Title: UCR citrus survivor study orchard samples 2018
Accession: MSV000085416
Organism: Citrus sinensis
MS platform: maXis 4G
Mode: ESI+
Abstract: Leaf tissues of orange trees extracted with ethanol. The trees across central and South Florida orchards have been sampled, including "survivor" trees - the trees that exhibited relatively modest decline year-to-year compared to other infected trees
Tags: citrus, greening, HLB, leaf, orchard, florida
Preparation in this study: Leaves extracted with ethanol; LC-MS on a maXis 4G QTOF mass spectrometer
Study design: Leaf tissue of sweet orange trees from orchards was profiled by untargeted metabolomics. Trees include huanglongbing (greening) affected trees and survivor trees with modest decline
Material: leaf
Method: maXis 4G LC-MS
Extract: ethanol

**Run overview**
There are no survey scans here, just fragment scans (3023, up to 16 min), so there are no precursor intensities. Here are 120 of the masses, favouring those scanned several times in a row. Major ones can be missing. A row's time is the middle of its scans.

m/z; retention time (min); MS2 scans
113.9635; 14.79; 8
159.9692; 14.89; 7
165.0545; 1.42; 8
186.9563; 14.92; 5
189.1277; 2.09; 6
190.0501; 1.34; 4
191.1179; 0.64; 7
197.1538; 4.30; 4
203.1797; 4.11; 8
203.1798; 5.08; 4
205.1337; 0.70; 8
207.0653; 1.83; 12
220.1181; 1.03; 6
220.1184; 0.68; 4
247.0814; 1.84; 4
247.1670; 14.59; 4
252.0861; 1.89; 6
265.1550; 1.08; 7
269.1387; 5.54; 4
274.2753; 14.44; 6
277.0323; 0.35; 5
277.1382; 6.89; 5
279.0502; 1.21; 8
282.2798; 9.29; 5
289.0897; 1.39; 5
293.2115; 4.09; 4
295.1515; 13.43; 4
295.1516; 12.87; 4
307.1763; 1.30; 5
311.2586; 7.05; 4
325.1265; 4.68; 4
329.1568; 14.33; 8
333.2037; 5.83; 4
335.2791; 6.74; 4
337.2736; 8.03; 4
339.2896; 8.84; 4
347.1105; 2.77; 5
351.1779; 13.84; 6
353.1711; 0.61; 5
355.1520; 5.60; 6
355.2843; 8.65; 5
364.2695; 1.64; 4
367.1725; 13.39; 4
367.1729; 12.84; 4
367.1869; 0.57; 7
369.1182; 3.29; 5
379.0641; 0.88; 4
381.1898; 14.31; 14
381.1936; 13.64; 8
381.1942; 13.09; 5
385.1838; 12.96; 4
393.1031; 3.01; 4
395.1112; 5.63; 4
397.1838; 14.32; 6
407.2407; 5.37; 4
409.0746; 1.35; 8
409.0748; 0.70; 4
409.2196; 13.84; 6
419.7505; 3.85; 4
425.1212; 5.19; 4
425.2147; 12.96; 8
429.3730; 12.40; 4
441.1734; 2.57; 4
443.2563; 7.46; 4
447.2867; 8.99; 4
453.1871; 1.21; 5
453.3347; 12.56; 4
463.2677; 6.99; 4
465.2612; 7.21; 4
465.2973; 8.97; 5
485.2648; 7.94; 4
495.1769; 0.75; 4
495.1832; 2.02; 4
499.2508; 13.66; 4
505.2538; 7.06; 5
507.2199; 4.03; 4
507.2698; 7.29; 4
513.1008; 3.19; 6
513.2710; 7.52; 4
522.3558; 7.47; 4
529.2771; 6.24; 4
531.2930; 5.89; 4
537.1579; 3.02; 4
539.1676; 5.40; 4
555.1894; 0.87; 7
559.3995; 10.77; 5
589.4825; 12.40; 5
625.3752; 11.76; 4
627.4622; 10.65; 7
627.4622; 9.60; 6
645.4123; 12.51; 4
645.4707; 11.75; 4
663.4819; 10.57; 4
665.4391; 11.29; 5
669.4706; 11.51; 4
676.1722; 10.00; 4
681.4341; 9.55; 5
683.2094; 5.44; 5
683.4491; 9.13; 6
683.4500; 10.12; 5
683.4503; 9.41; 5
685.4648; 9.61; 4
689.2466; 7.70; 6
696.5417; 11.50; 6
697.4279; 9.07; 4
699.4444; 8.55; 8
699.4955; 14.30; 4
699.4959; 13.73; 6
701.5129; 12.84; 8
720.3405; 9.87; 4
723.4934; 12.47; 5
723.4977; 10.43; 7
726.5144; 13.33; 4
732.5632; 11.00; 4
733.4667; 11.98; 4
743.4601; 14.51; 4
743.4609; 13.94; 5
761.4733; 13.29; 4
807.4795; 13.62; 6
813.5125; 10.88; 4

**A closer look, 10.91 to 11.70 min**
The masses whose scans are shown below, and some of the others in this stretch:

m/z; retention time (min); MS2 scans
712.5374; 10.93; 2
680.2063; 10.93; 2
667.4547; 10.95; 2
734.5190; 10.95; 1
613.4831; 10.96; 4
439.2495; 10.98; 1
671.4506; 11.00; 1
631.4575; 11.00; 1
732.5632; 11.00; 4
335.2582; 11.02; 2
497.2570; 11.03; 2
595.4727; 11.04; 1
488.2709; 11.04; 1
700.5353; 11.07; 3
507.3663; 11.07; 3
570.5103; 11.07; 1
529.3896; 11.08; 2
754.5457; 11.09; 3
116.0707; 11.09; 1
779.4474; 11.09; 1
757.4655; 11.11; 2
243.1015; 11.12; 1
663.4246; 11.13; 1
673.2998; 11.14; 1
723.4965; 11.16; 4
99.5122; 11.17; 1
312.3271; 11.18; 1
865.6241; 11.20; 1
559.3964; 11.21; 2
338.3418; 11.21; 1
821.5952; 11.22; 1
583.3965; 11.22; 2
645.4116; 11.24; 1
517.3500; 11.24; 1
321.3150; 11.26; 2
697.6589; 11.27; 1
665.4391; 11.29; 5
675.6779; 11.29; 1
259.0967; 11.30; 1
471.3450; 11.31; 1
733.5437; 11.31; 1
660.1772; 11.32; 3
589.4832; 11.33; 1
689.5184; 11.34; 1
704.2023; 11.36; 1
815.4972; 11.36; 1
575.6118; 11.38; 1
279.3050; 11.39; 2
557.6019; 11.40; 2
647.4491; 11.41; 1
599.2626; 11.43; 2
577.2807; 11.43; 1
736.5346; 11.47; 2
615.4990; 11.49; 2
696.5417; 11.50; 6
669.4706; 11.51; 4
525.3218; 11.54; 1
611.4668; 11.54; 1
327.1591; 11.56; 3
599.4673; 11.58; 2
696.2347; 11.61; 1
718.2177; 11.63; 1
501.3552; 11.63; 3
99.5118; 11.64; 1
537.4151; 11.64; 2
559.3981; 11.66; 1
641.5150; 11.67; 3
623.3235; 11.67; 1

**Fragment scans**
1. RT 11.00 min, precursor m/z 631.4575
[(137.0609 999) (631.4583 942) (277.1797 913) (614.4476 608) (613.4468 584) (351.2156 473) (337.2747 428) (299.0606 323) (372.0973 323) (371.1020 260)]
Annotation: Best ion formula, uncertain: C38H63O7+.

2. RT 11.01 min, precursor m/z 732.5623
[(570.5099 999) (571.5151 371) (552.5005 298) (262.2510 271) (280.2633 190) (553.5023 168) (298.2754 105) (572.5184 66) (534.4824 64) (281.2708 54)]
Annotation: C40H78NO10+; most likely C40H77NO10 as [M+H]+. No structure assigned.
Fragment ions:
570.5099 C34H68NO5+
552.5005 C34H66NO4+
280.2633 C18H34NO+

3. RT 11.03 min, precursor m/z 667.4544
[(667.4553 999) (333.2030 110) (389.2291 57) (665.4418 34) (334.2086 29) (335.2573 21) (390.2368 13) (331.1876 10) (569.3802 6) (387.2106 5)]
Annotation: Best ion formula, uncertain: C39H64NaO7+.
Fragment ions:
667.4553 C39H64NaO7+ precursor
569.3802 C33H54NaO6+
390.2368 C21H35NaO5+•
389.2291 C21H34NaO5+
335.2573 C21H35O3+
333.2030 C18H30NaO4+
331.1876 C18H28NaO4+

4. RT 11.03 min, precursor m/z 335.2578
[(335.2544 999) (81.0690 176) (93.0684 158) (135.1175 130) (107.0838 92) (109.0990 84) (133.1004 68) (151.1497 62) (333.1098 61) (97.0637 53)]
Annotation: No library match. Formula: undetermined.

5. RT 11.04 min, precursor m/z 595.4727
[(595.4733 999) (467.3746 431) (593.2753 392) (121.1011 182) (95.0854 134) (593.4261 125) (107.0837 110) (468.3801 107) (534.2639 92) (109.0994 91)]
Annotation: Best ion formula, uncertain: C39H63O4+. This scan alone may not settle the call.

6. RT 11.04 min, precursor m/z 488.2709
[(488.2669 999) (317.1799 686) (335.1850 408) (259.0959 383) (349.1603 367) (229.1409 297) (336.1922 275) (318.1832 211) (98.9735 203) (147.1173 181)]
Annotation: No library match. Formula: undetermined. Fragments with one fitting formula: 147.1173 C11H15+.

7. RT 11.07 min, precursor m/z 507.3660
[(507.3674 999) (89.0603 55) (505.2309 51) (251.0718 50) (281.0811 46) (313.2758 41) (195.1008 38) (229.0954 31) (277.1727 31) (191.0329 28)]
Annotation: Best ion formula, uncertain: C28H52NaO6+. This spectrum alone may not be enough to confirm it.

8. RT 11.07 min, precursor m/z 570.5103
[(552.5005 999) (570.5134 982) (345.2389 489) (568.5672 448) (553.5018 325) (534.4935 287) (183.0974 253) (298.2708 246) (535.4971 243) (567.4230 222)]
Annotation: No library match. Formula: undetermined. Losses from the precursor: H2O to 552.5005.

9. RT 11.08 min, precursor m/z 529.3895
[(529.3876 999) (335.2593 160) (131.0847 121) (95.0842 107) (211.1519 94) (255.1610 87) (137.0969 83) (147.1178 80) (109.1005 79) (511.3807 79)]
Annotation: Best ion formula, uncertain: C33H53O5+.

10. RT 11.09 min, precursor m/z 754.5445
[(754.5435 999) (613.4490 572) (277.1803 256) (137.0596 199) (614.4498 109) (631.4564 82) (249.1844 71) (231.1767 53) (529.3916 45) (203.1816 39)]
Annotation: Comes out with scan 2, and together they fit one molecule, C40H77NO10, as [M+H]+ there and [M+Na]+ here. That would make the ion C40H77NNaO10+.

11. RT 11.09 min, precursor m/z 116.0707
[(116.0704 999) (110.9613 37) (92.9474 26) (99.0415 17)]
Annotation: Best ion formula, uncertain: C5H10NO2+.

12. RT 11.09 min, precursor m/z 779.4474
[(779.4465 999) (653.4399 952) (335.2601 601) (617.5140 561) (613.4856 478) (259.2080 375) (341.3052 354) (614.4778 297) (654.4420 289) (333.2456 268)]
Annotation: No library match. Formula: undetermined.

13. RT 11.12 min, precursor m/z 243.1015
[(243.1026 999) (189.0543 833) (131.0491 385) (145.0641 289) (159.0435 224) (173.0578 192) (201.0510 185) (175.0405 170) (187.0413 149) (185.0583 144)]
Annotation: Ion formula C15H15O3+; adduct and structure open. This scan alone may not settle the call.
Fragment ions:
243.1026 C15H15O3+ precursor
189.0543 C11H9O3+
159.0435 C10H7O2+
145.0641 C10H9O+
131.0491 C9H7O+
Structure candidates, most likely first:
Auraptenol, C=C(C)C(O)Cc1c(OC)ccc2ccc(=O)oc12 as [M+H-H2O]+, p=0.12
C=C(C)C1Cc2c(ccc3oc(C)cc(=O)c23)O1 as [M+H]+, p=0.07
C=C(C)C1Cc2cc3oc(=O)cc(C)c3cc2O1 as [M+H]+, p=0.05
other, p=0.76

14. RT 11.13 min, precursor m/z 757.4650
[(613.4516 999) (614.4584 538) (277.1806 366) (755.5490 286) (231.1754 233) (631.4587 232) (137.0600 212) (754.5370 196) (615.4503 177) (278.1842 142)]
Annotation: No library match. Formula: undetermined. Fragments with one fitting formula: 137.0600 C8H9O2+.

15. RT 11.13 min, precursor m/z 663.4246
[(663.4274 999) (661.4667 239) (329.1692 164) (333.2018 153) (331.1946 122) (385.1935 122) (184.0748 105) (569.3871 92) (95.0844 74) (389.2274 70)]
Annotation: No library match. Formula: undetermined.

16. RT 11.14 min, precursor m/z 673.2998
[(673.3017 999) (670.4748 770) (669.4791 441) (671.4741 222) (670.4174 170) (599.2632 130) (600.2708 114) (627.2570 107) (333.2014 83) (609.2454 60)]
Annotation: Best ion formula, uncertain: C38H42N4NaO6+. This ion alone may not settle the call. Some main peaks are unassigned, so the spectrum may be mixed.

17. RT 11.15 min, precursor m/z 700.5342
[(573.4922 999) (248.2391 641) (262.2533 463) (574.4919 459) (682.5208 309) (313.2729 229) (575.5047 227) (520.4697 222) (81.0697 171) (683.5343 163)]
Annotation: Best ion formula, uncertain: C39H74NO9+. This scan alone may not settle the call.

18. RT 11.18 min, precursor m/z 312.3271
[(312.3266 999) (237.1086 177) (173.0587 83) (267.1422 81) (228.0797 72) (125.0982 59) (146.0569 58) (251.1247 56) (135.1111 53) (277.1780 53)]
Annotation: Best ion formula, uncertain: C20H42NO+. This scan alone may not settle the call.

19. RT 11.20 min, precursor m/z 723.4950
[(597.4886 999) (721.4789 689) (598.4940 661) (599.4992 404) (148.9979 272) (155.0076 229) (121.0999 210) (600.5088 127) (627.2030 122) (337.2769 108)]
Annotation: Ion formula C41H72O8P+; adduct and structure open. This scan alone may not settle the call.

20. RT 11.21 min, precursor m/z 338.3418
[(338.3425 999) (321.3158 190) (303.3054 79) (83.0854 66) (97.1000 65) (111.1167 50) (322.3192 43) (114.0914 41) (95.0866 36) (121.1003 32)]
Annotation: Ion formula C22H44NO+; adduct and structure open.
Fragment ions:
338.3425 C22H44NO+ precursor
321.3158 C22H41O+
303.3054 C22H39+
121.1003 C9H13+
114.0914 C6H12NO+
111.1167 C8H15+
83.0854 C6H11+

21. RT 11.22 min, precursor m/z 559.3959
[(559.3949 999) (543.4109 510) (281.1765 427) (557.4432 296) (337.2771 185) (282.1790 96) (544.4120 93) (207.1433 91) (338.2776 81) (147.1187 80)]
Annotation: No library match. Formula: undetermined.

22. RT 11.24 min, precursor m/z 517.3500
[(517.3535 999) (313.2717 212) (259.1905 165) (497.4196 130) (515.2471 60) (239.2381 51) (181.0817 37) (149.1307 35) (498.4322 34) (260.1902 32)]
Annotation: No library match. Formula: undetermined.

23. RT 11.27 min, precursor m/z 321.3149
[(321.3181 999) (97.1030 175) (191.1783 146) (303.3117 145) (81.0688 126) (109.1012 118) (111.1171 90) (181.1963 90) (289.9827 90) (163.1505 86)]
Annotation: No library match. Formula: undetermined. Fragments with one fitting formula: 111.1171 C8H15+, 109.1012 C8H13+.

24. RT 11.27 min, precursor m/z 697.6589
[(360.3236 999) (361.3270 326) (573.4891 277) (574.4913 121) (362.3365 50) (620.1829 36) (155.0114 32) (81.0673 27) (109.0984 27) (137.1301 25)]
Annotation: Ion formula C44H86N2NaO2+; adduct and structure open. This scan alone may not settle the call.
Fragment ions:
360.3236 C22H43NNaO+

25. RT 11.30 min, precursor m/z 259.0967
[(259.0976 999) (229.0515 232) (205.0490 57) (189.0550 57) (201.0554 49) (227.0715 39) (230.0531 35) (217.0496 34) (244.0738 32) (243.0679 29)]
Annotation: Ion formula C15H15O4+; adduct and structure open. May be an in-source fragment.

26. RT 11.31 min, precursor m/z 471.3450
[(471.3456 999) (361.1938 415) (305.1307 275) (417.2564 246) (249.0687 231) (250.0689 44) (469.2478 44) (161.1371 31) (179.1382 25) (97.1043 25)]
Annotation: Best ion formula, uncertain: C30H47O4+. This scan alone may not settle the call.

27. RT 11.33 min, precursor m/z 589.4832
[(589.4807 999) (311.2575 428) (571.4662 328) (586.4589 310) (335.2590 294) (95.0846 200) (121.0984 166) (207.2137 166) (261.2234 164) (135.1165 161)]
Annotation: Best ion formula, uncertain: C37H65O5+.

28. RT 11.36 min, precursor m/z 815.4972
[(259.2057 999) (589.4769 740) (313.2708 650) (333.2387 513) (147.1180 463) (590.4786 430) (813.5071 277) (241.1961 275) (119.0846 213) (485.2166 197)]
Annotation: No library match. Formula: undetermined.

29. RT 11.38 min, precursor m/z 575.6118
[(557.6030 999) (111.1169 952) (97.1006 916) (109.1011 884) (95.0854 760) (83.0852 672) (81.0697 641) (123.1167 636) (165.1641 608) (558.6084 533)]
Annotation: Best ion formula, uncertain: C40H79O+. This scan alone may not settle the call.
Fragment ions:
557.6030 C40H77+
165.1641 C12H21+
123.1167 C9H15+
111.1169 C8H15+
109.1011 C8H13+
97.1006 C7H13+
95.0854 C7H11+
83.0852 C6H11+
81.0697 C6H9+

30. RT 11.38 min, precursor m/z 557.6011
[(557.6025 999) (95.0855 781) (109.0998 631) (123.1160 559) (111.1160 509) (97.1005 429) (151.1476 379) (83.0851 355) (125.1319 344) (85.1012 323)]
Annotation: Best ion formula, uncertain: C40H77+.
Fragment ions:
557.6025 C40H77+ precursor
151.1476 C11H19+
125.1319 C9H17+
123.1160 C9H15+
111.1160 C8H15+
97.1005 C7H13+
95.0855 C7H11+
85.1012 C6H13+
83.0851 C6H11+

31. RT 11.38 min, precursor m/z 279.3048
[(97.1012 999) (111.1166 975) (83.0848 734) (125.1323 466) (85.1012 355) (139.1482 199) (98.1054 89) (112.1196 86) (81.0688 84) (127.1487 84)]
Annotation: Ion formula C20H39+; adduct and structure open.
Fragment ions:
139.1482 C10H19+
127.1487 C9H19+
125.1323 C9H17+
111.1166 C8H15+
97.1012 C7H13+
85.1012 C6H13+
83.0848 C6H11+

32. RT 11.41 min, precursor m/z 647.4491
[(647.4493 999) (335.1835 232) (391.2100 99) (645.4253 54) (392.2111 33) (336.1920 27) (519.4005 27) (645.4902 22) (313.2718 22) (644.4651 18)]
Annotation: C36H64NaO8+; most likely C36H64O8 as [M+Na]+. No structure assigned. This scan alone may not settle the call.
Fragment ions:
647.4493 C36H64NaO8+ precursor
519.4005 C30H56NaO5+
391.2100 C20H32NaO6+
335.1835 C17H28NaO5+

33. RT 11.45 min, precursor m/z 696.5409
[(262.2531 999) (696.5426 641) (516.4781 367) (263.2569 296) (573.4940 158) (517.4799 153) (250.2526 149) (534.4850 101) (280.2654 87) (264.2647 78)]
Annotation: C40H74NO8+; most likely C40H73NO8 as [M+H]+. No structure assigned.
Fragment ions:
696.5426 C40H74NO8+ precursor
516.4781 C34H62NO2+
262.2531 C18H32N+
250.2526 C17H32N+

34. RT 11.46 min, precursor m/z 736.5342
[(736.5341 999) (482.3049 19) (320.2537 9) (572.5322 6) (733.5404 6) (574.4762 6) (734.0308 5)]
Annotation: Best ion formula, uncertain: C40H75NNaO9+. This scan alone may not settle the call.

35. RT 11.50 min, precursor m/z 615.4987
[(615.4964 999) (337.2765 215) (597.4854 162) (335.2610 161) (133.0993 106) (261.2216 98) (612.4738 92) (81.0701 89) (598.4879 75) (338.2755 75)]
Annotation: Ion formula C39H67O5+; adduct and structure open. This scan alone may not settle the call.

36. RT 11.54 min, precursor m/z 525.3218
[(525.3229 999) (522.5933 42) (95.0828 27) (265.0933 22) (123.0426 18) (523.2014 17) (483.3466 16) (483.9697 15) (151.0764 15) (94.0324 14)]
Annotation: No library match. Formula: undetermined.

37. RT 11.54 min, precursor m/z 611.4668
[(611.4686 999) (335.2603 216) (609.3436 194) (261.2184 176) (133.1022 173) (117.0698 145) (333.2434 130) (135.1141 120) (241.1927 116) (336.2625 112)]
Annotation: Ion formula C39H63O5+; adduct and structure open.

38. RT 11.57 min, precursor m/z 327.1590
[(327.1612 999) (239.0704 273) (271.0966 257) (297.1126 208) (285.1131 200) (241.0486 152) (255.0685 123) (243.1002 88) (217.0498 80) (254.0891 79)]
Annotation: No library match. Tentative formulas, best first: C20H23O4+ 0.89. Assuming C20H23O4+: assigned ions: 297.1126 C18H17O4+, 285.1131 C17H17O4+, 271.0966 C16H15O4+, 241.0486 C14H9O4+, 239.0704 C15H11O3+, 217.0498 C12H9O4+. Losses from the precursor: C4H8 to 271.0966.

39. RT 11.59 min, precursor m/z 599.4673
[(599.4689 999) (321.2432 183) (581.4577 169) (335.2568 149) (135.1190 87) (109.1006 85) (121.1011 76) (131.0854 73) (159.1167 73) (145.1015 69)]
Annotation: Ion formula C38H63O5+; adduct and structure open.
Fragment ions:
599.4689 C38H63O5+ precursor
581.4577 C38H61O4+
335.2568 C21H35O3+
321.2432 C20H33O3+
159.1167 C12H15+
145.1015 C11H13+
131.0854 C10H11+
121.1011 C9H13+
109.1006 C8H13+

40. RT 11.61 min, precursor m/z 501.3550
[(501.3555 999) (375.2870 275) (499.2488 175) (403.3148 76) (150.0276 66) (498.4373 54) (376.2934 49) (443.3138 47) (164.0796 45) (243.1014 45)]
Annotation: Best ion formula, uncertain: C29H50NaO5+. This ion alone may not settle the call.

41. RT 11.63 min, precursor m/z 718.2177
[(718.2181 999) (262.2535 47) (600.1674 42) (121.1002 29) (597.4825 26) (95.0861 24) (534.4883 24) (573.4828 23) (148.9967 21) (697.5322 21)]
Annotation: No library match. Formula: undetermined. Fragments with one fitting formula: 95.0861 C7H11+.

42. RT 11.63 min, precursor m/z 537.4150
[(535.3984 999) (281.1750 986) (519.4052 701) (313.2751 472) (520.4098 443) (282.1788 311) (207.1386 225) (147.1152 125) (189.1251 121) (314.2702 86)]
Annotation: Best ion formula, uncertain: C32H57O6+. This scan alone may not settle the call.
Fragment ions:
520.4098 C32H56O5+•
519.4052 C32H55O5+
281.1750 C16H25O4+
207.1386 C13H19O2+

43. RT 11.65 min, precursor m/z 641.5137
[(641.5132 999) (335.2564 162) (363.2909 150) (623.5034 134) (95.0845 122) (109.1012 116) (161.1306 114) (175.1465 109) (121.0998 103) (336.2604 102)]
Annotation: Ion formula C41H69O5+; adduct and structure open.

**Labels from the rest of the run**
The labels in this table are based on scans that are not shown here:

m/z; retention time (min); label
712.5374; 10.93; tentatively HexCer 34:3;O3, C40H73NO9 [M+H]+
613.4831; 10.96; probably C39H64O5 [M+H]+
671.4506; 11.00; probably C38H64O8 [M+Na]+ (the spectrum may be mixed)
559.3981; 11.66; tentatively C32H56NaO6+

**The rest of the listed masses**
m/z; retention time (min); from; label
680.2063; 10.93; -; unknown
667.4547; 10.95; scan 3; tentatively C39H64NaO7+
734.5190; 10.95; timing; probably [M+Na]+ of the molecule that gives 712.5374 (tentatively HexCer 34:3;O3)
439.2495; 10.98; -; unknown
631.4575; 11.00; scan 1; tentatively C38H63O7+
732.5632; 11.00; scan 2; probably C40H77NO10 [M+H]+
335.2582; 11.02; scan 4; unknown
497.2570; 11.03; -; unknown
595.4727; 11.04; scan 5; tentatively C39H63O4+
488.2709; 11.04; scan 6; unknown
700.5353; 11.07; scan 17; tentatively C39H74NO9+
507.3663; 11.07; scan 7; tentatively C28H52NaO6+
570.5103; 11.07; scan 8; unknown
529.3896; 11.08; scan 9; tentatively C33H53O5+
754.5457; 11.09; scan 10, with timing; probably [M+Na]+ of the molecule that gives 732.5632 (C40H77NO10)
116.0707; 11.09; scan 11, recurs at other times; tentatively C5H10NO2+ (perhaps background, or a peak's tail)
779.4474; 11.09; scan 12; unknown
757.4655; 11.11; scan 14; unknown
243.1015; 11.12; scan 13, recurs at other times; probably C15H15O3+ (perhaps background, or a peak's tail)
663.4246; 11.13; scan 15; unknown
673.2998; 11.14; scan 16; tentatively C38H42N4NaO6+ (the spectrum may be mixed)
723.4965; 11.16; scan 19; probably C41H72O8P+
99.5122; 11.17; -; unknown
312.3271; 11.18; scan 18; tentatively C20H42NO+
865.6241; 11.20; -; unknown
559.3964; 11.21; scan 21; unknown
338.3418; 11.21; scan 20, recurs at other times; C22H44NO+ (perhaps background, or a peak's tail)
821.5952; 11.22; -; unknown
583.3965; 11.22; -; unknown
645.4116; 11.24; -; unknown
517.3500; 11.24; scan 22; unknown
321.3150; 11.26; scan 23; unknown
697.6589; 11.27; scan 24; probably C44H86N2NaO2+
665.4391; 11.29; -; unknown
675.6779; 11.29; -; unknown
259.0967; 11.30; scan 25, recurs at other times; probably C15H15O4+ (perhaps background, or a peak's tail)
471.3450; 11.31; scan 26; tentatively C30H47O4+
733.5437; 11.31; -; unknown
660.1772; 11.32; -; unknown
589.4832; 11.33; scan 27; tentatively C37H65O5+
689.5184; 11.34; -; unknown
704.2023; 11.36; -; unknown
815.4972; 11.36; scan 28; unknown
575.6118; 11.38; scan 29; tentatively C40H79O+
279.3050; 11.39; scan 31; C20H39+
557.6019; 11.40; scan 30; tentatively C40H77+
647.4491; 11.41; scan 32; probably C36H64O8 [M+Na]+
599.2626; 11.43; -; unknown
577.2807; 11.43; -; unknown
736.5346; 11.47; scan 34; tentatively C40H75NNaO9+
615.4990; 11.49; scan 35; probably C39H67O5+
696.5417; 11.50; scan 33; probably C40H73NO8 [M+H]+
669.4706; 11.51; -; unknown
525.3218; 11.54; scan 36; unknown
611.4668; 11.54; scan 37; probably C39H63O5+
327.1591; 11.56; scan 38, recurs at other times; unknown (perhaps background, or a peak's tail)
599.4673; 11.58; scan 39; C38H63O5+
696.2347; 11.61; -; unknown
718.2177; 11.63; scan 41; unknown
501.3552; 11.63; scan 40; tentatively C29H50NaO5+
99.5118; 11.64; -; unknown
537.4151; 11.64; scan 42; tentatively C32H57O6+
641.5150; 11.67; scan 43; probably C41H69O5+
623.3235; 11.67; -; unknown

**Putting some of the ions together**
- At 10.93 min, 2 masses probably come from one molecule, tentatively HexCer 34:3;O3 (C40H73NO9): 712.5374 [M+H]+ and 734.5190 [M+Na]+.
- At 11.00 min, 2 masses probably come from one molecule, C40H77NO10: 732.5632 [M+H]+ and 754.5457 [M+Na]+.